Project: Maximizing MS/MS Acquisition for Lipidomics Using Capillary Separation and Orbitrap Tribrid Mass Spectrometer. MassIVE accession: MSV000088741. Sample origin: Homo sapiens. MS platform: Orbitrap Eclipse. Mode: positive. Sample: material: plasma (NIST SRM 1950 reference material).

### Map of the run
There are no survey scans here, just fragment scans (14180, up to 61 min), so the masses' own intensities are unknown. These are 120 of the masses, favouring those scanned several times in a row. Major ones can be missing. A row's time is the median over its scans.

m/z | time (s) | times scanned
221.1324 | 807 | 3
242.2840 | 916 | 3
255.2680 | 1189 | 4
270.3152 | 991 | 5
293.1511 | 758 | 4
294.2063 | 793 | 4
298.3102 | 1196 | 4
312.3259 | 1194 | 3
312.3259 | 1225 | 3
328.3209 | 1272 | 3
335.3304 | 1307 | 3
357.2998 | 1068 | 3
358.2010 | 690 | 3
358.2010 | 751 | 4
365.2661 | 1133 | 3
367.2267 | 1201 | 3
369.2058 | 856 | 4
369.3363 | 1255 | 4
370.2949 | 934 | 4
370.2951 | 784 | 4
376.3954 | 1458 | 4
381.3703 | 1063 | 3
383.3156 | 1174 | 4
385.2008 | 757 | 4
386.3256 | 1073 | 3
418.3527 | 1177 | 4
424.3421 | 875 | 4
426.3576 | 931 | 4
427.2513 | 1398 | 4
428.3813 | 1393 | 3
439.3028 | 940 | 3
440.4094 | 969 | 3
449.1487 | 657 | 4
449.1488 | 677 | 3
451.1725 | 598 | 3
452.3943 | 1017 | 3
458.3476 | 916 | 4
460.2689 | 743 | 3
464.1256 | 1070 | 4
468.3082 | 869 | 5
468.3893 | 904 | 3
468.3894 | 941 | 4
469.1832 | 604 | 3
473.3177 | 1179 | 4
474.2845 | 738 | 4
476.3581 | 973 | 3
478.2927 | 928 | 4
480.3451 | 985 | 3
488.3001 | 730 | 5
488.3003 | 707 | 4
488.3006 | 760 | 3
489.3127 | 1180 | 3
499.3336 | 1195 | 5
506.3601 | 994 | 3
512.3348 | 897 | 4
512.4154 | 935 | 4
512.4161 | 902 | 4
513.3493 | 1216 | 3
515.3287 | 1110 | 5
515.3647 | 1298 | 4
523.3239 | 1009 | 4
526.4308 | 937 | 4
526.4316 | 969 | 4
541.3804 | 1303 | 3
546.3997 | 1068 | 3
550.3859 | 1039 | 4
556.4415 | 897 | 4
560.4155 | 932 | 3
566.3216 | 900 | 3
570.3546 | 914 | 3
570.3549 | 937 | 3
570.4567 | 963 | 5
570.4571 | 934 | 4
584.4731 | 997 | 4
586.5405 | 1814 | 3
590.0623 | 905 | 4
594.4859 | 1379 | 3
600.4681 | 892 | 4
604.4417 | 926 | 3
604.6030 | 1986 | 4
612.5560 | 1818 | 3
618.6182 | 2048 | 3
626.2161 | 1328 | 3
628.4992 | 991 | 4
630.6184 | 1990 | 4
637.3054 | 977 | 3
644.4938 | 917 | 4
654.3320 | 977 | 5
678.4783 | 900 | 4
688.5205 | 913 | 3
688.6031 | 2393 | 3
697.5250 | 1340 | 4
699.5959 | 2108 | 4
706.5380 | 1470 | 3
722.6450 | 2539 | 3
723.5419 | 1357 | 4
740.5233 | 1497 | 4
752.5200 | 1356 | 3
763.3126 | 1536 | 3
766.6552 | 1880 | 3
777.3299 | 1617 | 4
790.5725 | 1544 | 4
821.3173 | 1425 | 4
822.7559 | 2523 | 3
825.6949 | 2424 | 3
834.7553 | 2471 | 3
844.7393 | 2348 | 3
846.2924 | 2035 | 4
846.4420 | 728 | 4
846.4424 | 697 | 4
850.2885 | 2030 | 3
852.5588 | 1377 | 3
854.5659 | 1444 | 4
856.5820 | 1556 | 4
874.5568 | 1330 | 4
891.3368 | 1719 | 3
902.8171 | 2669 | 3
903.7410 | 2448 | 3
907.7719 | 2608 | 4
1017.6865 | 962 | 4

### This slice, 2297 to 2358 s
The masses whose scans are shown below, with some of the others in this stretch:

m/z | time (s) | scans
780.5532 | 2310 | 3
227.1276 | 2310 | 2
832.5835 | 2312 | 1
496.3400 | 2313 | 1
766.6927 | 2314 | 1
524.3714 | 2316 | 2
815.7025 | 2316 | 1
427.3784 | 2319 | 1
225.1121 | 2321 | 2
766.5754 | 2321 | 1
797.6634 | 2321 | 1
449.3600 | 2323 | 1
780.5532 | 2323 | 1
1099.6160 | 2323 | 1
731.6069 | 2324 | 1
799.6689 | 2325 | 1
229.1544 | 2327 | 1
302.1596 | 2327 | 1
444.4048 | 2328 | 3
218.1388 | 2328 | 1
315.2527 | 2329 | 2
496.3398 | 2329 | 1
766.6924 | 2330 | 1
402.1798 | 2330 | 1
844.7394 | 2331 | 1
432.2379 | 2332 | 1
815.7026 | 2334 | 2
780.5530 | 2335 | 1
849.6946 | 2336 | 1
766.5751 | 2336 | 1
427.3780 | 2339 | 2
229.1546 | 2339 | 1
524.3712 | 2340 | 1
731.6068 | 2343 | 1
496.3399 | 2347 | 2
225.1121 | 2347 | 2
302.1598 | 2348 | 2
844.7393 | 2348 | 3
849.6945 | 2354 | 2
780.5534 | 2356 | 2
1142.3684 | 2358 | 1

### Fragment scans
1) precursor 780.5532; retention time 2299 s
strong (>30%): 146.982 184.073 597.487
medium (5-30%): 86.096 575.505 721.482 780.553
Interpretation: Composition C42H80NNaO8P+; not identified further. (p = 0.99). Class: Glycerophospholipids.
Peak assignments: 86.096 C5H12N+; 146.982 C2H5NaO4P+; 575.505 C40H65NO+•; 597.487 C39H65O4+; 780.553 C42H80NNaO8P+ (precursor)

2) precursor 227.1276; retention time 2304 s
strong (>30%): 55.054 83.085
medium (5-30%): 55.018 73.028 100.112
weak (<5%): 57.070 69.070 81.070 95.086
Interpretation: Composition C12H19O4+; not identified further. (p = 1.00).
Peak assignments: 55.018 C3H3O+; 55.054 C4H7+; 73.028 C3H5O2+; 83.085 C6H11+

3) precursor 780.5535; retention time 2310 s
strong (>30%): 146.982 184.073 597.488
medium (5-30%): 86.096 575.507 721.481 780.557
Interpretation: Composition C42H80NNaO8P+; not identified further. (p = 0.99). Class: Glycerophospholipids.
Peak assignments: 86.096 C5H12N+; 146.982 C2H5NaO4P+; 780.557 C42H80NNaO8P+ (precursor)

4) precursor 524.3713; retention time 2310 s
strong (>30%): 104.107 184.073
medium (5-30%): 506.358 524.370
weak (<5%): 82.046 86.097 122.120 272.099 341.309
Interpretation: LPC 18:0, C26H54NO7P, [M+H]+; lysophosphatidylcholine by its class-specific fragments.
Peak assignments: 86.097 C5H12N+; 104.107 C5H14NO+; 184.073 C5H15NO4P+; 506.358 C26H53NO6P+ loss of H2O; 524.370 C26H55NO7P+ (precursor)

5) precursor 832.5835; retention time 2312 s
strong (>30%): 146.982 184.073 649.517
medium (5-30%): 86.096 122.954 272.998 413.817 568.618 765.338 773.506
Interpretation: Composition C46H84NNaO8P+; not identified further. (p = 0.97). Class: Glycerophospholipids.
Peak assignments: 86.096 C5H12N+; 146.982 C2H5NaO4P+; 773.506 C43H75NaO8P+ loss of C3H9N

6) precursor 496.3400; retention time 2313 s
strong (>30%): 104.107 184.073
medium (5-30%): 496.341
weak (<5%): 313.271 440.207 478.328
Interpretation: Fragments are those of a lysophosphatidylcholine. Mass fits LPC 16:0, C24H50NO7P, as [M+H]+. The spectrum gives chain length, not branching or attachment site.
Peak assignments: 104.107 C5H14NO+; 184.073 C5H15NO4P+; 496.341 C24H51NO7P+ (precursor)

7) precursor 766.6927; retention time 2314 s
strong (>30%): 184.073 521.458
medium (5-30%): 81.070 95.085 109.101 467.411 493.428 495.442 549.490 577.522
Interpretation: Lipid: TG 44:1 (C47H88O6, [M+NH4]+). Only the total of carbons and double bonds is known.
Peak assignments: 81.070 C6H9+; 95.085 C7H11+; 109.101 C8H13+

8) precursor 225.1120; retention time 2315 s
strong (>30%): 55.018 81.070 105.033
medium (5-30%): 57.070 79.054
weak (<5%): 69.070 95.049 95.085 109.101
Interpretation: Likely formula C12H16O4 ([M+H]+, ion C12H17O4+). (p = 0.92).
Peak assignments: 55.018 C3H3O+; 57.070 C4H9+; 69.070 C5H9+; 79.054 C6H7+; 81.070 C6H9+; 105.033 C7H5O+
Possible structures for C12H16O4 [M+H]+ (probability): (2-prop-2-enoyloxycyclohexyl) prop-2-enoate, C=CC(=O)OC1CCCCC1OC(=O)C=C 10%; (4-prop-2-enoyloxycyclohexyl) prop-2-enoate, C=CC(=O)OC1CCC(OC(=O)C=C)CC1 8%; (3-prop-2-enoyloxycyclohexyl) prop-2-enoate, C=CC(=O)OC1CCCC(OC(=O)C=C)C1 3%; other 79%

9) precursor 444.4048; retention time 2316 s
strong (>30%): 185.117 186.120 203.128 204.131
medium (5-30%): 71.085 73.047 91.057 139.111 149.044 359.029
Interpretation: Likely formula C26H50O4 ([M+NH4]+, ion C26H54NO4+). (p = 0.99). Class: Fatty Acyls.
Peak assignments: 71.085 C5H11+; 139.111 C9H15O+; 185.117 C10H17O3+; 203.128 C10H19O4+

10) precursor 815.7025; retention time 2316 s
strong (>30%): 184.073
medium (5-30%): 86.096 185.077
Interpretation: Lipid: SM 42:1;O2 (C47H95N2O6P, [M+H]+).
Peak assignments: 86.096 C5H12N+; 184.073 C5H15NO4P+

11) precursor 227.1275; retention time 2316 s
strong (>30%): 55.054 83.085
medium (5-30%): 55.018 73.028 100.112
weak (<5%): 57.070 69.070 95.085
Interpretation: Likely formula C12H18O4 ([M+H]+, ion C12H19O4+). (p = 0.98).
Peak assignments: 55.018 C3H3O+; 55.054 C4H7+; 57.070 C4H9+; 73.028 C3H5O2+; 83.085 C6H11+; 95.085 C7H11+
Possible structures for C12H18O4 [M+H]+ (probability): 1,6-Bis(acryloyloxy)hexane, C=CC(=O)OCCCCCCOC(=O)C=C 48%; (3-methyl-5-prop-2-enoyloxypentyl) prop-2-enoate, C=CC(=O)OCCC(C)CCOC(=O)C=C 7%; 2-prop-2-enoyloxyhexyl prop-2-enoate, C=CC(=O)OCC(CCCC)OC(=O)C=C 4%; 5-prop-2-enoyloxyhexyl prop-2-enoate, C=CC(=O)OCCCCC(C)OC(=O)C=C 4%; other 37%

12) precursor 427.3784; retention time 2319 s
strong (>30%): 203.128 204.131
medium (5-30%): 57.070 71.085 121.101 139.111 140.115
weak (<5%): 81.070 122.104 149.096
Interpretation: Likely formula C26H50O4 ([M+H]+, ion C26H51O4+). (p = 0.99). Class: Fatty Acyls.
Peak assignments: 57.070 C4H9+; 71.085 C5H11+; 81.070 C6H9+; 121.101 C9H13+; 139.111 C9H15O+; 203.128 C10H19O4+

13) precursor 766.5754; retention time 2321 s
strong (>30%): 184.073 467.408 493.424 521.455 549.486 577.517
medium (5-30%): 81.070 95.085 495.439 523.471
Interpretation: Level 3: PC O-36:5 | C44H80NO7P | [M+H]+. Sum composition; the individual chains are not resolved.
Peak assignments: 81.070 C6H9+; 95.085 C7H11+; 184.073 C5H15NO4P+; 467.408 C29H55O4+; 493.424 C31H57O4+; 495.439 C31H59O4+; 521.455 C33H61O4+; 523.471 C33H63O4+; 549.486 C35H65O4+; 577.517 C37H69O4+

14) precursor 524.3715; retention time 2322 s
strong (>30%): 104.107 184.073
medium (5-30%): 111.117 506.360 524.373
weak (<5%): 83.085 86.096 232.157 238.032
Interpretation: lysophosphatidylcholine; LPC 18:0; C26H54NO7P; [M+H]+.
Peak assignments: 83.085 C6H11+; 86.096 C5H12N+; 104.107 C5H14NO+; 111.117 C8H15+; 184.073 C5H15NO4P+; 506.360 C26H53NO6P+ loss of H2O; 524.373 C26H55NO7P+ (precursor)

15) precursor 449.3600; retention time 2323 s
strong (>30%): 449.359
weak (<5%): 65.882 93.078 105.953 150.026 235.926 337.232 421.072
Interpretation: Composition C26H50NaO4+; not identified further. Another ion of the same compound would help confirm this.

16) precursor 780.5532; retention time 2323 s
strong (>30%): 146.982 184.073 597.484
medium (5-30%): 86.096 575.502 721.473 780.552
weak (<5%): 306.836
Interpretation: Composition C42H80NNaO8P+; not identified further. (p = 0.99). Class: Glycerophospholipids.
Peak assignments: 86.096 C5H12N+; 146.982 C2H5NaO4P+; 575.502 C37H67O4+; 721.473 C39H71NaO8P+ loss of C3H9N; 780.552 C42H80NNaO8P+ (precursor)

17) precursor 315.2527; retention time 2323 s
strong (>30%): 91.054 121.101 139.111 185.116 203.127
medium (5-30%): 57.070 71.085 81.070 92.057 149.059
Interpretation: Formula C18H34O4, ion [M+H]+. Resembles Dibutyl sebacate (CCCCOC(=O)CCCCCCCCC(=O)OCCCC) but not peak for peak; possibly an isomer. Belongs to Fatty Acyls.
Peak assignments: 57.070 C4H9+; 81.070 C6H9+; 91.054 C7H7+; 121.101 C9H13+; 139.111 C9H15O+; 185.116 C10H17O3+; 203.127 C10H19O4+

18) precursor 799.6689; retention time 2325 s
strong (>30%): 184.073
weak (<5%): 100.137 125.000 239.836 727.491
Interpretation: Level 3: SM 41:2;O2 | C46H91N2O6P | [M+H]+. Sum composition; the individual chains are not resolved.
Peak assignments: 125.000 C2H6O4P+; 184.073 C5H15NO4P+

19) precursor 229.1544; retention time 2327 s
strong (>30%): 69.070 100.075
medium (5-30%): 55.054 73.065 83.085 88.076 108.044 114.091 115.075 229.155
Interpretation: Best ion formula, uncertain: C11H21N2O3+. (p = 0.81).
Peak assignments: 55.054 C4H7+; 69.070 C5H9+; 73.065 C4H9O+; 83.085 C6H11+; 88.076 C4H10NO+; 100.075 C5H10NO+; 108.044 C6H6NO+; 114.091 C6H12NO+; 115.075 C6H11O2+; 229.155 C11H21N2O3+ (precursor)

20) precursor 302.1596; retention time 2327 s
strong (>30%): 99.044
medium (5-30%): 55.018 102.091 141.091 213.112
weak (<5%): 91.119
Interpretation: Composition C14H24NO6+; not identified further. (p = 0.99).
Peak assignments: 55.018 C3H3O+; 99.044 C5H7O2+; 141.091 C8H13O2+; 213.112 C11H17O4+ loss of C3H7NO2

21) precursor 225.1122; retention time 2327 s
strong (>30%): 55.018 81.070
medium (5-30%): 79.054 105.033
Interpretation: Composition C12H17O4+; not identified further. (p = 0.99).
Peak assignments: 55.018 C3H3O+; 79.054 C6H7+; 81.070 C6H9+; 105.033 C7H5O+

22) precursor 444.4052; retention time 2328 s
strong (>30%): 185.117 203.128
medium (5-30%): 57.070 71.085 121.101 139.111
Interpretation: Composition C26H54NO4+; not identified further. (p = 1.00). Class: Fatty Acyls.
Peak assignments: 57.070 C4H9+; 71.085 C5H11+; 121.101 C9H13+; 139.111 C9H15O+; 185.117 C10H17O3+; 203.128 C10H19O4+

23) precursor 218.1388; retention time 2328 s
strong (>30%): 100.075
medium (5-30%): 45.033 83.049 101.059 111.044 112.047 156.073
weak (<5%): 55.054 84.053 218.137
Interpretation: Composition C10H20NO4+; not identified further. (p = 1.00).
Peak assignments: 45.033 C2H5O+; 83.049 C5H7O+; 100.075 C5H10NO+; 101.059 C5H9O2+; 111.044 C6H7O2+; 218.137 C10H20NO4+ (precursor)

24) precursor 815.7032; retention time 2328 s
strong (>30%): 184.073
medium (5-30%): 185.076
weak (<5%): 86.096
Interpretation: [M+H]+ of SM 42:1;O2, C47H95N2O6P (rule-based lipid annotation).
Peak assignments: 184.073 C5H15NO4P+

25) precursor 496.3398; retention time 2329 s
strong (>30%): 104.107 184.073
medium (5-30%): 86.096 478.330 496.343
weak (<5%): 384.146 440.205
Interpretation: [M+H]+ of LPC 16:0, C24H50NO7P (rule-based lipid annotation). Branching and the place of the chain on the backbone are not determined.
Peak assignments: 86.096 C5H12N+; 104.107 C5H14NO+; 184.073 C5H15NO4P+; 478.330 C24H49NO6P+ loss of H2O; 496.343 C24H51NO7P+ (precursor)

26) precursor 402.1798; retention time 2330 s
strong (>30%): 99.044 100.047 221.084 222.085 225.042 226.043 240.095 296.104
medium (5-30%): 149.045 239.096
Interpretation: Small ions: 99.044 C5H7O2+.

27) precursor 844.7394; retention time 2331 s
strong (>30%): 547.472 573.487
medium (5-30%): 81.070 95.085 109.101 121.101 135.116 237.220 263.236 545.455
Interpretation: [M+NH4]+ of TG 50:4, C53H94O6 (rule-based lipid annotation). Sum composition; the individual chains are not resolved.
Peak assignments: 81.070 C6H9+; 95.085 C7H11+; 109.101 C8H13+; 121.101 C9H13+; 135.116 C10H15+; 237.220 C16H29O+; 263.236 C18H31O+; 545.455 C35H61O4+; 547.472 C35H63O4+; 573.487 C37H65O4+

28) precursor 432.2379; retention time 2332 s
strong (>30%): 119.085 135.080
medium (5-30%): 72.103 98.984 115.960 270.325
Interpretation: Best ion formula, uncertain: C24H34NO6+. (p = 0.71).
Peak assignments: 119.085 C9H11+; 135.080 C9H11O+

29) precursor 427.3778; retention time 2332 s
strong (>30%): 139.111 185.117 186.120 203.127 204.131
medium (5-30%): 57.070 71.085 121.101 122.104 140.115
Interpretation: Likely formula C26H50O4 ([M+H]+, ion C26H51O4+). (p = 0.99). Class: Fatty Acyls.
Peak assignments: 57.070 C4H9+; 71.085 C5H11+; 121.101 C9H13+; 139.111 C9H15O+; 185.117 C10H17O3+; 203.127 C10H19O4+
Possible structures for C26H50O4 [M+H]+ (probability): bis (2ethylhexyl) sebacate, CCCCC(CC)COC(=O)CCCCCCCCC(=O)OCC(CC)CCCC 10%; Dioctyl sebacate, CCCCCCCCOC(=O)CCCCCCCCC(=O)OCCCCCCCC 10%; bis(6-methylheptyl) decanedioate, CC(C)CCCCCOC(=O)CCCCCCCCC(=O)OCCCCCC(C)C 3%; other 77%

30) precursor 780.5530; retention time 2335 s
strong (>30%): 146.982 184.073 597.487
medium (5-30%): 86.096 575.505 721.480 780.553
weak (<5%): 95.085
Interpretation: Composition C42H80NNaO8P+; not identified further. (p = 0.99). Class: Glycerophospholipids.
Peak assignments: 86.096 C5H12N+; 146.982 C2H5NaO4P+; 575.505 C40H65NO+•; 597.487 C39H65O4+; 780.553 C42H80NNaO8P+ (precursor)

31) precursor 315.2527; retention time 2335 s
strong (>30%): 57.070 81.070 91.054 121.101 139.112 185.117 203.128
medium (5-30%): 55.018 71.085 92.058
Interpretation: Tentative: Dibutyl sebacate (C18H34O4, [M+H]+), C(CCCCC(=O)OCCCC)CCCC(=O)OCCCC, or a close isomer. Compound class: Lipids and lipid-like molecules > Fatty Acyls.
Peak assignments: 55.018 C3H3O+; 57.070 C4H9+; 81.070 C6H9+; 91.054 C7H7+; 121.101 C9H13+; 139.112 C9H15O+; 185.117 C10H17O3+; 203.128 C10H19O4+

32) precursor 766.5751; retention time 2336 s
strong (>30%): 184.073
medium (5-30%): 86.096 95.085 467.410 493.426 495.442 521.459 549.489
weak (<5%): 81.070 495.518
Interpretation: Lipid: PC O-36:5 (C44H80NO7P, [M+H]+).
Peak assignments: 81.070 C6H9+; 86.096 C5H12N+; 95.085 C7H11+; 184.073 C5H15NO4P+; 467.410 C32H53NO+•; 495.442 C34H57NO+•; 521.459 C36H59NO+•

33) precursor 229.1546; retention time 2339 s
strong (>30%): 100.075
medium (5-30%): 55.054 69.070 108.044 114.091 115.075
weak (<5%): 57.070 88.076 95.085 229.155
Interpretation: Best ion formula, uncertain: C11H21N2O3+. (p = 0.81).
Peak assignments: 55.054 C4H7+; 69.070 C5H9+; 88.076 C4H10NO+; 100.075 C5H10NO+; 108.044 C6H6NO+; 114.091 C6H12NO+; 115.075 C6H11O2+; 229.155 C11H21N2O3+ (precursor)

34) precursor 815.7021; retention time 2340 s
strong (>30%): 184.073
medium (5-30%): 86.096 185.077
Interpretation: [M+H]+ of SM 42:1;O2, C47H95N2O6P (rule-based lipid annotation).
Peak assignments: 86.096 C5H12N+; 184.073 C5H15NO4P+

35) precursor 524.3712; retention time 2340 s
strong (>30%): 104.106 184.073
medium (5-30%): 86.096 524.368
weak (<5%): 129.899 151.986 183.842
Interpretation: LPC 18:0, C26H54NO7P, [M+H]+; lysophosphatidylcholine by its class-specific fragments. Branching and the place of the chain on the backbone are not determined.
Peak assignments: 86.096 C5H12N+; 104.106 C5H14NO+; 184.073 C5H15NO4P+; 524.368 C26H55NO7P+ (precursor)

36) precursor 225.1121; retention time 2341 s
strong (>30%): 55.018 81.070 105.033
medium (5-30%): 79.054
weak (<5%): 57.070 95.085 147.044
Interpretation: Likely formula C12H16O4 ([M+H]+, ion C12H17O4+). (p = 0.93).
Peak assignments: 55.018 C3H3O+; 57.070 C4H9+; 79.054 C6H7+; 81.070 C6H9+; 105.033 C7H5O+
Possible structures for C12H16O4 [M+H]+ (probability): (2-prop-2-enoyloxycyclohexyl) prop-2-enoate, C=CC(=O)OC1CCCCC1OC(=O)C=C 10%; (4-prop-2-enoyloxycyclohexyl) prop-2-enoate, C=CC(=O)OC1CCC(OC(=O)C=C)CC1 8%; (3-prop-2-enoyloxycyclohexyl) prop-2-enoate, C=CC(=O)OC1CCCC(OC(=O)C=C)C1 3%; other 79%

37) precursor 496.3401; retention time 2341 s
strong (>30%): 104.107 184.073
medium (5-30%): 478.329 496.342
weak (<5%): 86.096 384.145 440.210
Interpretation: Fragments are those of a lysophosphatidylcholine. Mass fits LPC 16:0, C24H50NO7P, as [M+H]+.
Peak assignments: 104.107 C5H14NO+; 184.073 C5H15NO4P+; 478.329 C24H49NO6P+ loss of H2O; 496.342 C24H51NO7P+ (precursor)

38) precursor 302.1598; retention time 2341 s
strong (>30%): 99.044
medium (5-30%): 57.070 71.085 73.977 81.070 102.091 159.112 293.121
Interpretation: Likely formula C14H20O6 ([M+NH4]+, ion C14H24NO6+). (p = 0.91).
Peak assignments: 57.070 C4H9+; 71.085 C5H11+; 81.070 C6H9+; 99.044 C5H7O2+

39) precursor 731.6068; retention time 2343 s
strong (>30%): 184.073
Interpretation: Level 3: SM 36:1;O2 | C41H83N2O6P | [M+H]+. Only the total of carbons and double bonds is known.
Peak assignments: 184.073 C5H15NO4P+

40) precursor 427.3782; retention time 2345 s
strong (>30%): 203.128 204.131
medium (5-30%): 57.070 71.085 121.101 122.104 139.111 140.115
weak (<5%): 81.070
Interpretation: Likely formula C26H50O4 ([M+H]+, ion C26H51O4+). (p = 0.99). Class: Fatty Acyls.
Peak assignments: 57.070 C4H9+; 71.085 C5H11+; 121.101 C9H13+; 139.111 C9H15O+; 203.128 C10H19O4+

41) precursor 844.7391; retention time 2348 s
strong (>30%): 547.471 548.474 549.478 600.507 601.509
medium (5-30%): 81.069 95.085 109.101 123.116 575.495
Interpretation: Lipid: TG 50:4 (C53H94O6, [M+NH4]+). Only the total of carbons and double bonds is known.
Peak assignments: 81.069 C6H9+; 95.085 C7H11+; 109.101 C8H13+; 123.116 C9H15+; 547.471 C35H63O4+

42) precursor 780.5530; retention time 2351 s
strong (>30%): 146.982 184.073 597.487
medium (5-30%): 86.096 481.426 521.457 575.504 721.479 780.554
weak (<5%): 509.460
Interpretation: Composition C42H80NNaO8P+; not identified further. (p = 0.99). Class: Glycerophospholipids.
Peak assignments: 86.096 C5H12N+; 146.982 C2H5NaO4P+; 521.457 C33H61O4+; 575.504 C40H65NO+•; 597.487 C39H65O4+; 780.554 C42H80NNaO8P+ (precursor)

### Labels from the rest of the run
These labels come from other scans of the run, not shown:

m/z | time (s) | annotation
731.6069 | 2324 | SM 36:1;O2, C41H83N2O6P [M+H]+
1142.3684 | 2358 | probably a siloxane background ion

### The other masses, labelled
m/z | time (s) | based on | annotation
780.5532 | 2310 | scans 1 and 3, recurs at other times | C42H80NNaO8P+ (perhaps background, or a peak's tail)
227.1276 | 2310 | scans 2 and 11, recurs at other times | probably C12H18O4 [M+H]+ (perhaps background, or a peak's tail)
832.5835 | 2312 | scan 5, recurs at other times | C46H84NNaO8P+ (perhaps background, or a peak's tail)
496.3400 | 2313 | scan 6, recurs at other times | LPC 16:0, C24H50NO7P [M+H]+ (perhaps background, or a peak's tail)
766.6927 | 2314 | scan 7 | TG 44:1, C47H88O6 [M+NH4]+
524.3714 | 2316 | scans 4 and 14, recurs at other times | LPC 18:0, C26H54NO7P [M+H]+ (perhaps background, or a peak's tail)
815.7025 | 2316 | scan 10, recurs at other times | SM 42:1;O2, C47H95N2O6P [M+H]+ (perhaps background, or a peak's tail)
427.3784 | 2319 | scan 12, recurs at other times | probably C26H50O4 [M+H]+ (perhaps background, or a peak's tail)
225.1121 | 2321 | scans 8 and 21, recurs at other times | probably C12H16O4 [M+H]+ (perhaps background, or a peak's tail)
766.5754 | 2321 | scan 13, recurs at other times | PC O-36:5, C44H80NO7P [M+H]+ (perhaps background, or a peak's tail)
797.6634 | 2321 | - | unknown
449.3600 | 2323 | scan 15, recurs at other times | probably C26H50NaO4+ (perhaps background, or a peak's tail)
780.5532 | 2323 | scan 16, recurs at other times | C42H80NNaO8P+ (perhaps background, or a peak's tail)
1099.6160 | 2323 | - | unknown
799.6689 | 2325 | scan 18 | SM 41:2;O2, C46H91N2O6P [M+H]+
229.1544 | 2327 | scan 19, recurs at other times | tentatively C11H21N2O3+ (perhaps background, or a peak's tail)
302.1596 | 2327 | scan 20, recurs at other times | C14H24NO6+ (perhaps background, or a peak's tail)
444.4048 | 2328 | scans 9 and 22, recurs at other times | probably C26H50O4 [M+NH4]+ (perhaps background, or a peak's tail)
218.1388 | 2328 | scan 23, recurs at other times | C10H20NO4+ (perhaps background, or a peak's tail)
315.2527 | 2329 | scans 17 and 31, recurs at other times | tentatively Dibutyl sebacate or an isomer, C18H34O4 [M+H]+, usually a lab contaminant (perhaps background, or a peak's tail)
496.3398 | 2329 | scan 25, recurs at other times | LPC 16:0, C24H50NO7P [M+H]+ (perhaps background, or a peak's tail)
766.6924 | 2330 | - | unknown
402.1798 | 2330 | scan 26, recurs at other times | unknown (perhaps background, or a peak's tail)
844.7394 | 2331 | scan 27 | TG 50:4, C53H94O6 [M+NH4]+
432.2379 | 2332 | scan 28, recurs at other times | tentatively C24H34NO6+ (perhaps background, or a peak's tail)
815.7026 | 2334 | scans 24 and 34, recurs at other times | SM 42:1;O2, C47H95N2O6P [M+H]+ (perhaps background, or a peak's tail)
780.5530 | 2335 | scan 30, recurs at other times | C42H80NNaO8P+ (perhaps background, or a peak's tail)
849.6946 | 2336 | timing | probably [M+Na]+ of the molecule that gives 844.7394 (TG 50:4)
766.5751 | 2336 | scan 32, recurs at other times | PC O-36:5, C44H80NO7P [M+H]+ (perhaps background, or a peak's tail)
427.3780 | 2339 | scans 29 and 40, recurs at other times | probably C26H50O4 [M+H]+ (perhaps background, or a peak's tail)
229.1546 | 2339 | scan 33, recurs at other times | tentatively C11H21N2O3+ (perhaps background, or a peak's tail)
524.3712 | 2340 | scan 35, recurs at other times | LPC 18:0, C26H54NO7P [M+H]+ (perhaps background, or a peak's tail)
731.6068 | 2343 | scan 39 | SM 36:1;O2, C41H83N2O6P [M+H]+
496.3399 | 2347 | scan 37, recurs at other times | LPC 16:0, C24H50NO7P [M+H]+ (perhaps background, or a peak's tail)
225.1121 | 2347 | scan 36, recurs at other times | probably C12H16O4 [M+H]+ (perhaps background, or a peak's tail)
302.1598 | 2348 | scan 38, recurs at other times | probably C14H20O6 [M+NH4]+ (perhaps background, or a peak's tail)
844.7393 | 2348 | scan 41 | TG 50:4, C53H94O6 [M+NH4]+
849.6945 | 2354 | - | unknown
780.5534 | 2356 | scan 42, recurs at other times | C42H80NNaO8P+ (perhaps background, or a peak's tail)

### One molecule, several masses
- At 2331 s, 2 masses probably come from one molecule, TG 50:4 (C53H94O6): 844.7394 [M+NH4]+ and 849.6946 [M+Na]+.